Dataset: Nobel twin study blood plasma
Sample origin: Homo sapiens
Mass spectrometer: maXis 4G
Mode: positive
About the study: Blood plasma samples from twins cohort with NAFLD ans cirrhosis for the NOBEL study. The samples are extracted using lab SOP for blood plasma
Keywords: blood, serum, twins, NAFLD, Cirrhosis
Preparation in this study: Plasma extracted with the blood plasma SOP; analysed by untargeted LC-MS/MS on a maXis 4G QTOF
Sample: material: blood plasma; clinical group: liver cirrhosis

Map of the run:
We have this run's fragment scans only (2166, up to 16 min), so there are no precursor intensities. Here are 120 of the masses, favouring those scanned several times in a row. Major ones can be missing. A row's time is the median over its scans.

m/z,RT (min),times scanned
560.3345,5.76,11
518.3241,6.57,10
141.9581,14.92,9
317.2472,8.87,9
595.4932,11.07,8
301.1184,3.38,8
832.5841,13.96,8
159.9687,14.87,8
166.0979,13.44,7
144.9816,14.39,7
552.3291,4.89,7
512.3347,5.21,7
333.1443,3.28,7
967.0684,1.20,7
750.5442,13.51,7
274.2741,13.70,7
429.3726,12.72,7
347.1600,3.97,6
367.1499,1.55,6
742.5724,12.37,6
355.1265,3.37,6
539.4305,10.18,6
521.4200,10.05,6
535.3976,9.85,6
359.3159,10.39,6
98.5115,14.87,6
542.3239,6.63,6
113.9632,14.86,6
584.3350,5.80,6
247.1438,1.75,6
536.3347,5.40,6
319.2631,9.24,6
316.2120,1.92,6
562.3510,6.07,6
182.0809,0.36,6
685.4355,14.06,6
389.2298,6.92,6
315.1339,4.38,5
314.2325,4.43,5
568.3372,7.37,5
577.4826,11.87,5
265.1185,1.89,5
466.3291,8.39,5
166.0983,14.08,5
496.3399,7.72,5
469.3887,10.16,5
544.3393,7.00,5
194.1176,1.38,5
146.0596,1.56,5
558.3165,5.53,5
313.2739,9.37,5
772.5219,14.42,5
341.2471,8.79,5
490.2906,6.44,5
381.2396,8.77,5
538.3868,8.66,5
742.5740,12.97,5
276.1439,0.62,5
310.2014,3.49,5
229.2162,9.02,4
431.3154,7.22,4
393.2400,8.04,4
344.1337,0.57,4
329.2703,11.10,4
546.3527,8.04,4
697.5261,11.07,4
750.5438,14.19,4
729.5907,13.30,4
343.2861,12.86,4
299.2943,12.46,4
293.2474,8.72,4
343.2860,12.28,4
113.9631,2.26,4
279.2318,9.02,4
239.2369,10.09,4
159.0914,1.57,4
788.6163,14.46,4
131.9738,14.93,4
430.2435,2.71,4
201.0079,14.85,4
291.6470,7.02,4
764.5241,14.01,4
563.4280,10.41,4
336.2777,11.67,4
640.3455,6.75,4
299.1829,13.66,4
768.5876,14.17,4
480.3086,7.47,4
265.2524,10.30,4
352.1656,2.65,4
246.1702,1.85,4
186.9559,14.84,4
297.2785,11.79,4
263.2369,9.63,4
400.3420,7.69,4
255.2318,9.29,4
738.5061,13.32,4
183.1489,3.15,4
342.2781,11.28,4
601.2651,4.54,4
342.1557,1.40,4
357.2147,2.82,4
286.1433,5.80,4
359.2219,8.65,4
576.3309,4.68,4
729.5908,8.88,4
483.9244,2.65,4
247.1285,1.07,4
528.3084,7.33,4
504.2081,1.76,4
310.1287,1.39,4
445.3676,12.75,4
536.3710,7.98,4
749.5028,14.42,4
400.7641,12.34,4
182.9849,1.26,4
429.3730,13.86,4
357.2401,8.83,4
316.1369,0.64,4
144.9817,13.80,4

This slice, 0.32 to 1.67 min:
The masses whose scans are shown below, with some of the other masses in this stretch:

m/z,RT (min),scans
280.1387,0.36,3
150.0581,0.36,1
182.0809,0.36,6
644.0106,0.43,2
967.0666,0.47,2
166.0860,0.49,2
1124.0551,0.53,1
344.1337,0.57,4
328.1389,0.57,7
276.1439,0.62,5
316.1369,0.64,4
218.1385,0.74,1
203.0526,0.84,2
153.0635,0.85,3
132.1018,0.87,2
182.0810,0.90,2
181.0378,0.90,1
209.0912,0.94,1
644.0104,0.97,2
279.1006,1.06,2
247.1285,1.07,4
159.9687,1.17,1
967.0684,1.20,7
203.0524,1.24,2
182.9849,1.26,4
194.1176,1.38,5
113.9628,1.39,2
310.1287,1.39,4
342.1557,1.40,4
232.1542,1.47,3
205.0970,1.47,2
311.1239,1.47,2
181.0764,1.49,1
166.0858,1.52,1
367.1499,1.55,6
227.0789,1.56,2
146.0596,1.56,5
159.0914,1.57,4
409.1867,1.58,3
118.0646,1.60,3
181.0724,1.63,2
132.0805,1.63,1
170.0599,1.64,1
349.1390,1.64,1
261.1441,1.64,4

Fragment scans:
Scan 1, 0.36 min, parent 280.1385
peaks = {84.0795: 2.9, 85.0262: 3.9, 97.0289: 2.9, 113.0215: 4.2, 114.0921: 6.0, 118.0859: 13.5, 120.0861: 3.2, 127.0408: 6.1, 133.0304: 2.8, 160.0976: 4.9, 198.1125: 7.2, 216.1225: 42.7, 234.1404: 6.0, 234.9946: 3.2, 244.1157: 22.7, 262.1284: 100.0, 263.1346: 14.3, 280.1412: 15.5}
C11H22NO7+; most likely C11H21NO7 as [M+H]+. No structure assigned. Confidence 0.95. Likely class: Carboxylic acids and derivatives.
Peak assignments: 118.0859 C5H12NO2+ | 198.1125 C10H16NO3+ | 216.1225 C10H18NO4+ | 262.1284 C11H20NO6+ | 280.1412 precursor
Structure candidates for C11H21NO7 [M+H]+, most likely first: N-(1-Deoxy-1-fructosyl)valine, CC(C)C(NCC1(O)OC(CO)C(O)C1O)C(=O)O (0.22) | CC(C)C(NCC(=O)C(O)C(O)C(O)CO)C(=O)O (0.12) | N-(1-deoxy-fructopyranos-1-yl)-valine betaine, CC(C)C(NCC1(O)OCC(O)C(O)C1O)C(=O)O (0.09) | CC(C)C(NC(C=O)C(O)C(O)C(O)CO)C(=O)O (0.07) | not listed (0.50)

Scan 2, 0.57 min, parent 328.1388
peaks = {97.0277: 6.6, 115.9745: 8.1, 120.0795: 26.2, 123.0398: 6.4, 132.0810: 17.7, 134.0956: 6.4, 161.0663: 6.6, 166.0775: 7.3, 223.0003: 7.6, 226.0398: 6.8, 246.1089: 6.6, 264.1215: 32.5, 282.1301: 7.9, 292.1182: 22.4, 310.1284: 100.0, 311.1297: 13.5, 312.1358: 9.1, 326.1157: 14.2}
The ion is C15H22NO7+. Confidence 0.99.
Peak assignments: 97.0277 C5H5O2+ | 120.0795 C8H10N+ | 132.0810 C9H10N+ | 134.0956 C9H12N+ | 264.1215 C14H18NO4+ | 292.1182 C15H18NO5+ | 310.1284 C15H20NO6+

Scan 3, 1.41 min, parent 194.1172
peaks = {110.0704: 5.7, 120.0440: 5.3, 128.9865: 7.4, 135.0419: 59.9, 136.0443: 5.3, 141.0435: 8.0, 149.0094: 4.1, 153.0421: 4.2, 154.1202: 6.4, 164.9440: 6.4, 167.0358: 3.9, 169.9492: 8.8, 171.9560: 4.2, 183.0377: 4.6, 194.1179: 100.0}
Tentative composition C11H16NO2+.

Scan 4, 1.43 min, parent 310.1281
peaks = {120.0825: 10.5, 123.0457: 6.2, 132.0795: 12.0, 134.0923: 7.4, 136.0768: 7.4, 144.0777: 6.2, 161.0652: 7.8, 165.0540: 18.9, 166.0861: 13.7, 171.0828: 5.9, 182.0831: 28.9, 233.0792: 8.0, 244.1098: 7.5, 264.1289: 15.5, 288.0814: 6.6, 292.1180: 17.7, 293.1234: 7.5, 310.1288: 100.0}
Tentative composition C15H20NO6+.

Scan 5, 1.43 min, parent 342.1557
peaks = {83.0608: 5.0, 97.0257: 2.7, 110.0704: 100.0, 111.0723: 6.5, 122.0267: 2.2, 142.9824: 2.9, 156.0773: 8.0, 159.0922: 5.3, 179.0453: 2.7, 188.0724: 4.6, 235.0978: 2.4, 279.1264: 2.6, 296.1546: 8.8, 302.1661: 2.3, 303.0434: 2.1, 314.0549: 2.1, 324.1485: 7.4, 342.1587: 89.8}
Fragments with one fitting formula: 110.0704 C5H8N3+. Commonly read as 110.0704 (histidine immonium), though other structures fit. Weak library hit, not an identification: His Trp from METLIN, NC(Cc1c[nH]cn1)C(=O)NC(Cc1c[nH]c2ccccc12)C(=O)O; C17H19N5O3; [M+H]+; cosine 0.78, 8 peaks.

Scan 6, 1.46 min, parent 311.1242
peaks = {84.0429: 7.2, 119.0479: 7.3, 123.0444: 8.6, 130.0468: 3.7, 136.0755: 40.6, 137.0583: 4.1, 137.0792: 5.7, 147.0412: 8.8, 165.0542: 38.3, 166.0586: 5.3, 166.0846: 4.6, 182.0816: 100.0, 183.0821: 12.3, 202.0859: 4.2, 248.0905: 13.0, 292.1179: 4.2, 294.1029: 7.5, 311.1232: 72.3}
Tentatively Glutamyltyrosine, NC(CCC(=O)NC(Cc1ccc(O)cc1)C(=O)O)C(=O)O or a related isomer (C14H18N2O6, [M+H]+). This scan alone may not settle the call. Confidence 0.69.
Peak assignments: 119.0479 C8H7O+ | 123.0444 C7H7O2+ | 136.0755 C8H10NO+ | 165.0542 C9H9O3+ | 182.0816 C9H12NO3+ | 202.0859 C12H12NO2+ | 248.0905 C13H14NO4+ | 311.1232 precursor
Structure candidates for C14H18N2O6 [M+H]+, most likely first: Glutamyltyrosine, NC(CCC(=O)NC(Cc1ccc(O)cc1)C(=O)O)C(=O)O (0.40) | alpha-Glutamyl-Tyrosine, NC(CCC(=O)O)C(=O)NC(Cc1ccc(O)cc1)C(=O)O (0.06) | NC(CCC(=O)NC(Cc1cccc(O)c1)C(=O)O)C(=O)O (in silico) (0.03) | not listed (0.51)

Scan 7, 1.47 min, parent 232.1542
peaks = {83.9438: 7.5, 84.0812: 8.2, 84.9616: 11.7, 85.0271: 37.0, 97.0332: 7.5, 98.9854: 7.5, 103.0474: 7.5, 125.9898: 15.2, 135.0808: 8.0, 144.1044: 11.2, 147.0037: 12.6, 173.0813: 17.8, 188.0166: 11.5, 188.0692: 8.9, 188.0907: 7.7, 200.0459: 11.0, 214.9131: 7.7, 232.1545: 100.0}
Tentative composition C11H22NO4+.

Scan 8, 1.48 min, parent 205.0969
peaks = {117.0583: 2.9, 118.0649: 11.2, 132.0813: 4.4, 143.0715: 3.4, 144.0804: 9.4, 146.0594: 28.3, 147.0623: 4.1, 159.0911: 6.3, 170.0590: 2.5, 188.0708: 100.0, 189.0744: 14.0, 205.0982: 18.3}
[M+H]+, C11H12N2O2, NC(Cc1c[nH]c2ccccc12)C(=O)O, Tryptophan [level 2] Ambiguous: O=C(O)CNCc1c[nH]c2ccccc12 fits too.
Peak assignments: 118.0649 C8H8N+ | 132.0813 C9H10N+ | 144.0804 C10H10N+ | 146.0594 C9H8NO+ | 159.0911 C10H11N2+ | 170.0590 C11H8NO+ | 188.0708 C11H10NO2+ | 205.0982 precursor

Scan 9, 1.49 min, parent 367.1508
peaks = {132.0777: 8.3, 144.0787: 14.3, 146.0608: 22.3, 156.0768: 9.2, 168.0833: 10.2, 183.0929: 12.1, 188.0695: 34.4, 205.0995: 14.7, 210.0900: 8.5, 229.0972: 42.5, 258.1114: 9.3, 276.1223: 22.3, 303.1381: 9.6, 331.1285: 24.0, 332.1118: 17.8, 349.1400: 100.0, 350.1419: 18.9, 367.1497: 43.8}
[M+H]+ of C17H22N2O7; probably 1-beta-D-Glucopyranosyl-L-tryptophan, NC(Cc1cn(C2OC(CO)C(O)C(O)C2O)c2ccccc12)C(=O)O or a near isomer. Confidence 0.73.
Peak assignments: 188.0695 C11H10NO2+ | 210.0900 C14H12NO+ | 229.0972 C13H13N2O2+ | 258.1114 C15H16NO3+ | 276.1223 C15H18NO4+ | 331.1285 C17H19N2O5+ | 332.1118 C17H18NO6+ | 349.1400 C17H21N2O6+ | 367.1497 precursor
Structure candidates for C17H22N2O7 [M+H]+, most likely first: 1-beta-D-Glucopyranosyl-L-tryptophan, NC(Cc1cn(C2OC(CO)C(O)C(O)C2O)c2ccccc12)C(=O)O (0.10) | Tryptophan 2-C-mannoside, NC(Cc1c(C2OC(CO)C(O)C(O)C2O)[nH]c2ccccc12)C(=O)O (0.10) | not listed (0.80)

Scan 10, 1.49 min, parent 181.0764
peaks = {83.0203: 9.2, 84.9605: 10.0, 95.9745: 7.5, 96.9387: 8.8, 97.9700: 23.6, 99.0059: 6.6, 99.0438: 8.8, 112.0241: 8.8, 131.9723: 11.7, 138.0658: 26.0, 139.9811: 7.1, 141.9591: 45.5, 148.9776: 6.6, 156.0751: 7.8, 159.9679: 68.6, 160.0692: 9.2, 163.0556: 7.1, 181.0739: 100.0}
Not annotated.

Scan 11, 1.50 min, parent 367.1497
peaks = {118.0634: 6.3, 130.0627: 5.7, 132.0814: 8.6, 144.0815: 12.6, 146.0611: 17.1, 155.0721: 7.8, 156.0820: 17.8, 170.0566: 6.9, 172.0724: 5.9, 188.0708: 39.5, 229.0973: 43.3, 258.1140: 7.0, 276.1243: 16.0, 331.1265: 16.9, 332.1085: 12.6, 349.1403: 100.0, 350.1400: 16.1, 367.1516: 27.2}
The ion is C17H23N2O7+. This scan alone may not settle the call.

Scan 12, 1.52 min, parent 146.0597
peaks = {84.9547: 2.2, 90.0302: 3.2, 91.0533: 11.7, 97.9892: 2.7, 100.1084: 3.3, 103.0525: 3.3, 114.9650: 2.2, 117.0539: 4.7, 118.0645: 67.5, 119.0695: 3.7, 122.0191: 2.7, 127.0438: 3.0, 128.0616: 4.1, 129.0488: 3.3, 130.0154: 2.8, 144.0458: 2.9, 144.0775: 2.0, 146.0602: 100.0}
The ion is C9H8NO+. This scan alone may not settle the call. Confidence 0.98.
Peak assignments: 91.0533 C7H7+ | 118.0645 C8H8N+ | 146.0602 precursor

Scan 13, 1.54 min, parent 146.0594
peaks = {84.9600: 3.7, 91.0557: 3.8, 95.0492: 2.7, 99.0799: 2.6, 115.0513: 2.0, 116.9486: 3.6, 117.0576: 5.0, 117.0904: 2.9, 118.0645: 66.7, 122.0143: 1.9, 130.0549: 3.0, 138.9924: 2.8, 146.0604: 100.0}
The ion is C9H8NO+. This scan alone may not settle the call. Confidence 0.96.
Peak assignments: 118.0645 C8H8N+ | 146.0604 precursor

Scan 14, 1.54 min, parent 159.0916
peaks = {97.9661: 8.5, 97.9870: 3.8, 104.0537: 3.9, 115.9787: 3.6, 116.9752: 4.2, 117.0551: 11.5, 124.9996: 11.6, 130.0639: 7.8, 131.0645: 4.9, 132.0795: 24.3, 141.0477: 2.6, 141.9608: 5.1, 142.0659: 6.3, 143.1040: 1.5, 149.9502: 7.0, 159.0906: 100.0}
C10H11N2+; most likely C10H10N2 as [M+H]+. No structure assigned.

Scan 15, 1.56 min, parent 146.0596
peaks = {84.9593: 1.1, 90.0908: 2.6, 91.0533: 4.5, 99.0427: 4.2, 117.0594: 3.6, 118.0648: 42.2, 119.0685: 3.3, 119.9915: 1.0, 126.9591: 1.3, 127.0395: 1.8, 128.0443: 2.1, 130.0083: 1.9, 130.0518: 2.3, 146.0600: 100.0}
The ion is C9H8NO+. This scan alone may not settle the call. Confidence 0.98.
Peak assignments: 91.0533 C7H7+ | 118.0648 C8H8N+ | 146.0600 precursor

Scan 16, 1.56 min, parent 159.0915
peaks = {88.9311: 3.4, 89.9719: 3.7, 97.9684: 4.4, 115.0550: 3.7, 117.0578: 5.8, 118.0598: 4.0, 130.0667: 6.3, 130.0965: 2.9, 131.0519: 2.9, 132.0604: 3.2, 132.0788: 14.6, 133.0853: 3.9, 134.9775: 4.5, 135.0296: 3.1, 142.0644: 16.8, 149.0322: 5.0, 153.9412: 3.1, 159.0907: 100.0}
C10H11N2+; most likely C10H10N2 as [M+H]+. No structure assigned.

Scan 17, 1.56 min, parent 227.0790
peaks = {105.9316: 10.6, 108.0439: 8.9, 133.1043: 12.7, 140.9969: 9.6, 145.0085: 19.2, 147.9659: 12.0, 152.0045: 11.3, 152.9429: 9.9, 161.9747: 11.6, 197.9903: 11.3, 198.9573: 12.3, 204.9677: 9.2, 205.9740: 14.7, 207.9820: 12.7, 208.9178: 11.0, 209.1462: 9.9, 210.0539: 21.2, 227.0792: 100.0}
Elutes with scan 8, and together they fit one molecule, C11H12N2O2, as [M+H]+ there and [M+Na]+ here. That would make the ion C11H12N2NaO2+.

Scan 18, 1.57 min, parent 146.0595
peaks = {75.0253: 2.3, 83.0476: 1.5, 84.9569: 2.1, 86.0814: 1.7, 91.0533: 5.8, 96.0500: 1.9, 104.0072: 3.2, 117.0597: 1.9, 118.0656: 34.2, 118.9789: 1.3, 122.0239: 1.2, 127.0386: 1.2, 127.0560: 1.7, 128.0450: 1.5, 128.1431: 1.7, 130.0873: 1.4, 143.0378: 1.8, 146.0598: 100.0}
Tentative composition C9H8NO+. Confidence 0.89.
Peak assignments: 91.0533 C7H7+ | 118.0656 C8H8N+ | 146.0598 precursor

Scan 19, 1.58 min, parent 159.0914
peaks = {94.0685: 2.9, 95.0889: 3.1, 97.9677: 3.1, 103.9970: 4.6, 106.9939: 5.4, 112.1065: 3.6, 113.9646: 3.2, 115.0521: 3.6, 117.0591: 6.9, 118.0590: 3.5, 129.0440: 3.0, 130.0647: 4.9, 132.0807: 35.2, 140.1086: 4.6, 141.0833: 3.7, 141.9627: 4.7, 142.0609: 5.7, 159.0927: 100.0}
C10H11N2+; most likely C10H10N2 as [M+H]+. No structure assigned.

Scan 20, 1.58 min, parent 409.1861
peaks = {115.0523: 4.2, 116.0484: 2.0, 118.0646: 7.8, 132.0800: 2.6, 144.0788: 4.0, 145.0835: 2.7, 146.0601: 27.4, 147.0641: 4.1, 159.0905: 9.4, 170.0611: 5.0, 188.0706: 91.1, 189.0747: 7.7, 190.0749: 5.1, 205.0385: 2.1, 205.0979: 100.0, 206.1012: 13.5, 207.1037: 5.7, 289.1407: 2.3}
The ion is C22H25N4O4+. Confidence 0.99. Likely class: Indoles and derivatives.
Peak assignments: 118.0646 C8H8N+ | 146.0601 C9H8NO+ | 159.0905 C10H11N2+ | 188.0706 C11H10NO2+

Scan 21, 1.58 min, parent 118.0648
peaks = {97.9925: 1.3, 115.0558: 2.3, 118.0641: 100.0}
The ion is C8H8N+. This scan alone may not settle the call.

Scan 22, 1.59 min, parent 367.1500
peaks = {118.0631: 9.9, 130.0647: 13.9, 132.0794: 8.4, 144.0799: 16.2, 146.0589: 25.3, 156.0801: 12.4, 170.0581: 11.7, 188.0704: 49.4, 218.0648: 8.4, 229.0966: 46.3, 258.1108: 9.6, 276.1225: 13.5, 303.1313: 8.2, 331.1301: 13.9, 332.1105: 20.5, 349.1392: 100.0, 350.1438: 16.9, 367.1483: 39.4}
[M+H]+ of C17H22N2O7; probably 1-beta-D-Glucopyranosyl-L-tryptophan, NC(Cc1cn(C2OC(CO)C(O)C(O)C2O)c2ccccc12)C(=O)O or a near isomer. Confidence 0.83.
Peak assignments: 130.0647 C9H8N+ | 144.0799 C10H10N+ | 146.0589 C9H8NO+ | 156.0801 C11H10N+ | 188.0704 C11H10NO2+ | 218.0648 C8H12NO6+ | 229.0966 C13H13N2O2+ | 258.1108 C15H16NO3+ | 276.1225 C15H18NO4+ | 332.1105 C17H18NO6+ | 349.1392 C17H21N2O6+ | 367.1483 precursor

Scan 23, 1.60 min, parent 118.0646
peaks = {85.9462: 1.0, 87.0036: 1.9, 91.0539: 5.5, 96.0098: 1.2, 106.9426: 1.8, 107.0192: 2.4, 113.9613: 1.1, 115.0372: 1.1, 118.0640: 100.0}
The ion is C8H8N+. This scan alone may not settle the call.

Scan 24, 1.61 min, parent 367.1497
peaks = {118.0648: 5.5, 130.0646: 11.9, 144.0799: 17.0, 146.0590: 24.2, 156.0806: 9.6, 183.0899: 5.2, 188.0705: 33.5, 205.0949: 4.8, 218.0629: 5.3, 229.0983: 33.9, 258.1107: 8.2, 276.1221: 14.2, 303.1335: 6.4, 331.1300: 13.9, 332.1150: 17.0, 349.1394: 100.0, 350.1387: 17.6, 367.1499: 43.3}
[M+H]+ of C17H22N2O7; probably 1-beta-D-Glucopyranosyl-L-tryptophan, NC(Cc1cn(C2OC(CO)C(O)C(O)C2O)c2ccccc12)C(=O)O or a near isomer. Confidence 0.83.
Peak assignments: 118.0648 C8H8N+ | 130.0646 C9H8N+ | 144.0799 C10H10N+ | 146.0590 C9H8NO+ | 156.0806 C11H10N+ | 188.0705 C11H10NO2+ | 258.1107 C15H16NO3+ | 276.1221 C15H18NO4+ | 303.1335 C16H19N2O4+ | 349.1394 C17H21N2O6+ | 367.1499 precursor

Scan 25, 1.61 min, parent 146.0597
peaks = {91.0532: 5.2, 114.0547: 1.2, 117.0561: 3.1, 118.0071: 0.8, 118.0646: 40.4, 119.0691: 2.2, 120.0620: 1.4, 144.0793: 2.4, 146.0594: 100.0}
The ion is C9H8NO+. This scan alone may not settle the call. Confidence 0.97.
Peak assignments: 91.0532 C7H7+ | 118.0646 C8H8N+ | 146.0594 precursor

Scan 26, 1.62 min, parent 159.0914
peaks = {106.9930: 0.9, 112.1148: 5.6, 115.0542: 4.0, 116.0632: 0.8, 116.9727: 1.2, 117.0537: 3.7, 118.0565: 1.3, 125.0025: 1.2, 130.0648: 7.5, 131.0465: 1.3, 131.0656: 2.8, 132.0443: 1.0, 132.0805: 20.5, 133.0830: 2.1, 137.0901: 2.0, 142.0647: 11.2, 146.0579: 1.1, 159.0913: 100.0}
C10H11N2+; most likely C10H10N2 as [M+H]+. No structure assigned. Confidence 0.84.
Peak assignments: 115.0542 C9H7+ | 130.0648 C9H8N+ | 132.0805 C9H10N+ | 142.0647 C10H8N+ | 159.0913 precursor
Structure candidates for C10H10N2 [M+H]+, most likely first: 1,2,3,4-tetrahydropyrrolo[2,3-b]indole, c1ccc2c3c([nH]c2c1)NCC3 (0.38) | 3-(aziridin-2-yl)-1H-indole, c1ccc2c(C3CN3)c[nH]c2c1 (0.05) | 2-(1H-indol-3-yl)ethanimine, N=CCc1c[nH]c2ccccc12 (0.03) | not listed (0.54)

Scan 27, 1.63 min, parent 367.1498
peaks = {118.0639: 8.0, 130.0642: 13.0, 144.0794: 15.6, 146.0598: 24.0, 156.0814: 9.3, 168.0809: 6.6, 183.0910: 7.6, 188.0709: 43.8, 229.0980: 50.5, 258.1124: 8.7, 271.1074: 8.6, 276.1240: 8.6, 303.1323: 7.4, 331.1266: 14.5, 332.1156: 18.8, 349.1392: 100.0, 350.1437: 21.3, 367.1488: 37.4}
[M+H]+ of C17H22N2O7; probably 1-beta-D-Glucopyranosyl-L-tryptophan, NC(Cc1cn(C2OC(CO)C(O)C(O)C2O)c2ccccc12)C(=O)O or a near isomer. Confidence 0.83.
Peak assignments: 118.0639 C8H8N+ | 130.0642 C9H8N+ | 144.0794 C10H10N+ | 146.0598 C9H8NO+ | 168.0809 C12H10N+ | 183.0910 C12H11N2+ | 188.0709 C11H10NO2+ | 258.1124 C15H16NO3+ | 271.1074 C15H15N2O3+ | 303.1323 C16H19N2O4+ | 331.1266 C17H19N2O5+ | 349.1392 C17H21N2O6+ | 367.1488 precursor

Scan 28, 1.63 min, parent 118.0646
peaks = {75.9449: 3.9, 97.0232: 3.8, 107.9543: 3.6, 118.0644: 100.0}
The ion is C8H8N+. This scan alone may not settle the call.

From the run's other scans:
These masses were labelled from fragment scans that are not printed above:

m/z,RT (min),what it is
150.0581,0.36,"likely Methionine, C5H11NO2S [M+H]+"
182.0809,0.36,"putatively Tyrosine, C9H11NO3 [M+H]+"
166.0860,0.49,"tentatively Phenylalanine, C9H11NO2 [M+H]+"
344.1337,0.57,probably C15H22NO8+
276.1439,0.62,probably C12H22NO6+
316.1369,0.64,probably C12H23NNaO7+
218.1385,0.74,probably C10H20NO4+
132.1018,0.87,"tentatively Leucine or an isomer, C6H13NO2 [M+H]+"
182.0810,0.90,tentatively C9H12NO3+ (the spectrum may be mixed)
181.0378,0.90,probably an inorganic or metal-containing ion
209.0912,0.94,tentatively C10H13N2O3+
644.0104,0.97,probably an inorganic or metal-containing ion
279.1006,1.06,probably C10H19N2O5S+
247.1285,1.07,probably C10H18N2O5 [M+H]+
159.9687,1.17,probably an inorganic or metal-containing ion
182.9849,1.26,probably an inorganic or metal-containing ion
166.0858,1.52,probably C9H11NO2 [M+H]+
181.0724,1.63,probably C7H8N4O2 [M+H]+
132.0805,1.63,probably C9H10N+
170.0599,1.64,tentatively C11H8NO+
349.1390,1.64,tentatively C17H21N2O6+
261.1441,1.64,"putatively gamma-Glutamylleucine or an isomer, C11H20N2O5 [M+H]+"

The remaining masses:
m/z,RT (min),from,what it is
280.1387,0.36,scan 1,probably C11H21NO7 [M+H]+
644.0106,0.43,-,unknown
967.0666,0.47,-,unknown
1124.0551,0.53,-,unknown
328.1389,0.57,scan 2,C15H22NO7+
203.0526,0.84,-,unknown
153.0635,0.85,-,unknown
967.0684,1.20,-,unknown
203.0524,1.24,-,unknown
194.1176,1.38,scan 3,tentatively C11H16NO2+
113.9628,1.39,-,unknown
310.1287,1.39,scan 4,tentatively C15H20NO6+
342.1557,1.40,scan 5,unknown
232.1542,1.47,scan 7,tentatively C11H22NO4+
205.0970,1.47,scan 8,"putatively Tryptophan or an isomer, C11H12N2O2 [M+H]+"
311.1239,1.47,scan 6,"tentatively Glutamyltyrosine or an isomer, C14H18N2O6 [M+H]+"
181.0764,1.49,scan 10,unknown
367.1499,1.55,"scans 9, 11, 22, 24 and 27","likely 1-beta-D-Glucopyranosyl-L-tryptophan or an isomer, C17H22N2O7 [M+H]+"
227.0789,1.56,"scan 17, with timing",probably [M+Na]+ of the molecule that gives 205.0970 (putatively Tryptophan or an isomer)
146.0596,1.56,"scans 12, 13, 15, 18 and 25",probably C9H8NO+
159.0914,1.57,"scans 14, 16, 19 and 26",probably C10H10N2 [M+H]+
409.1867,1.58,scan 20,C22H25N4O4+
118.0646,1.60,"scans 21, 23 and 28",probably C8H8N+

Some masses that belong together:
- At 1.47 min, 2 masses probably come from one molecule, putatively Tryptophan or an isomer (C11H12N2O2): 205.0970 [M+H]+ and 227.0789 [M+Na]+.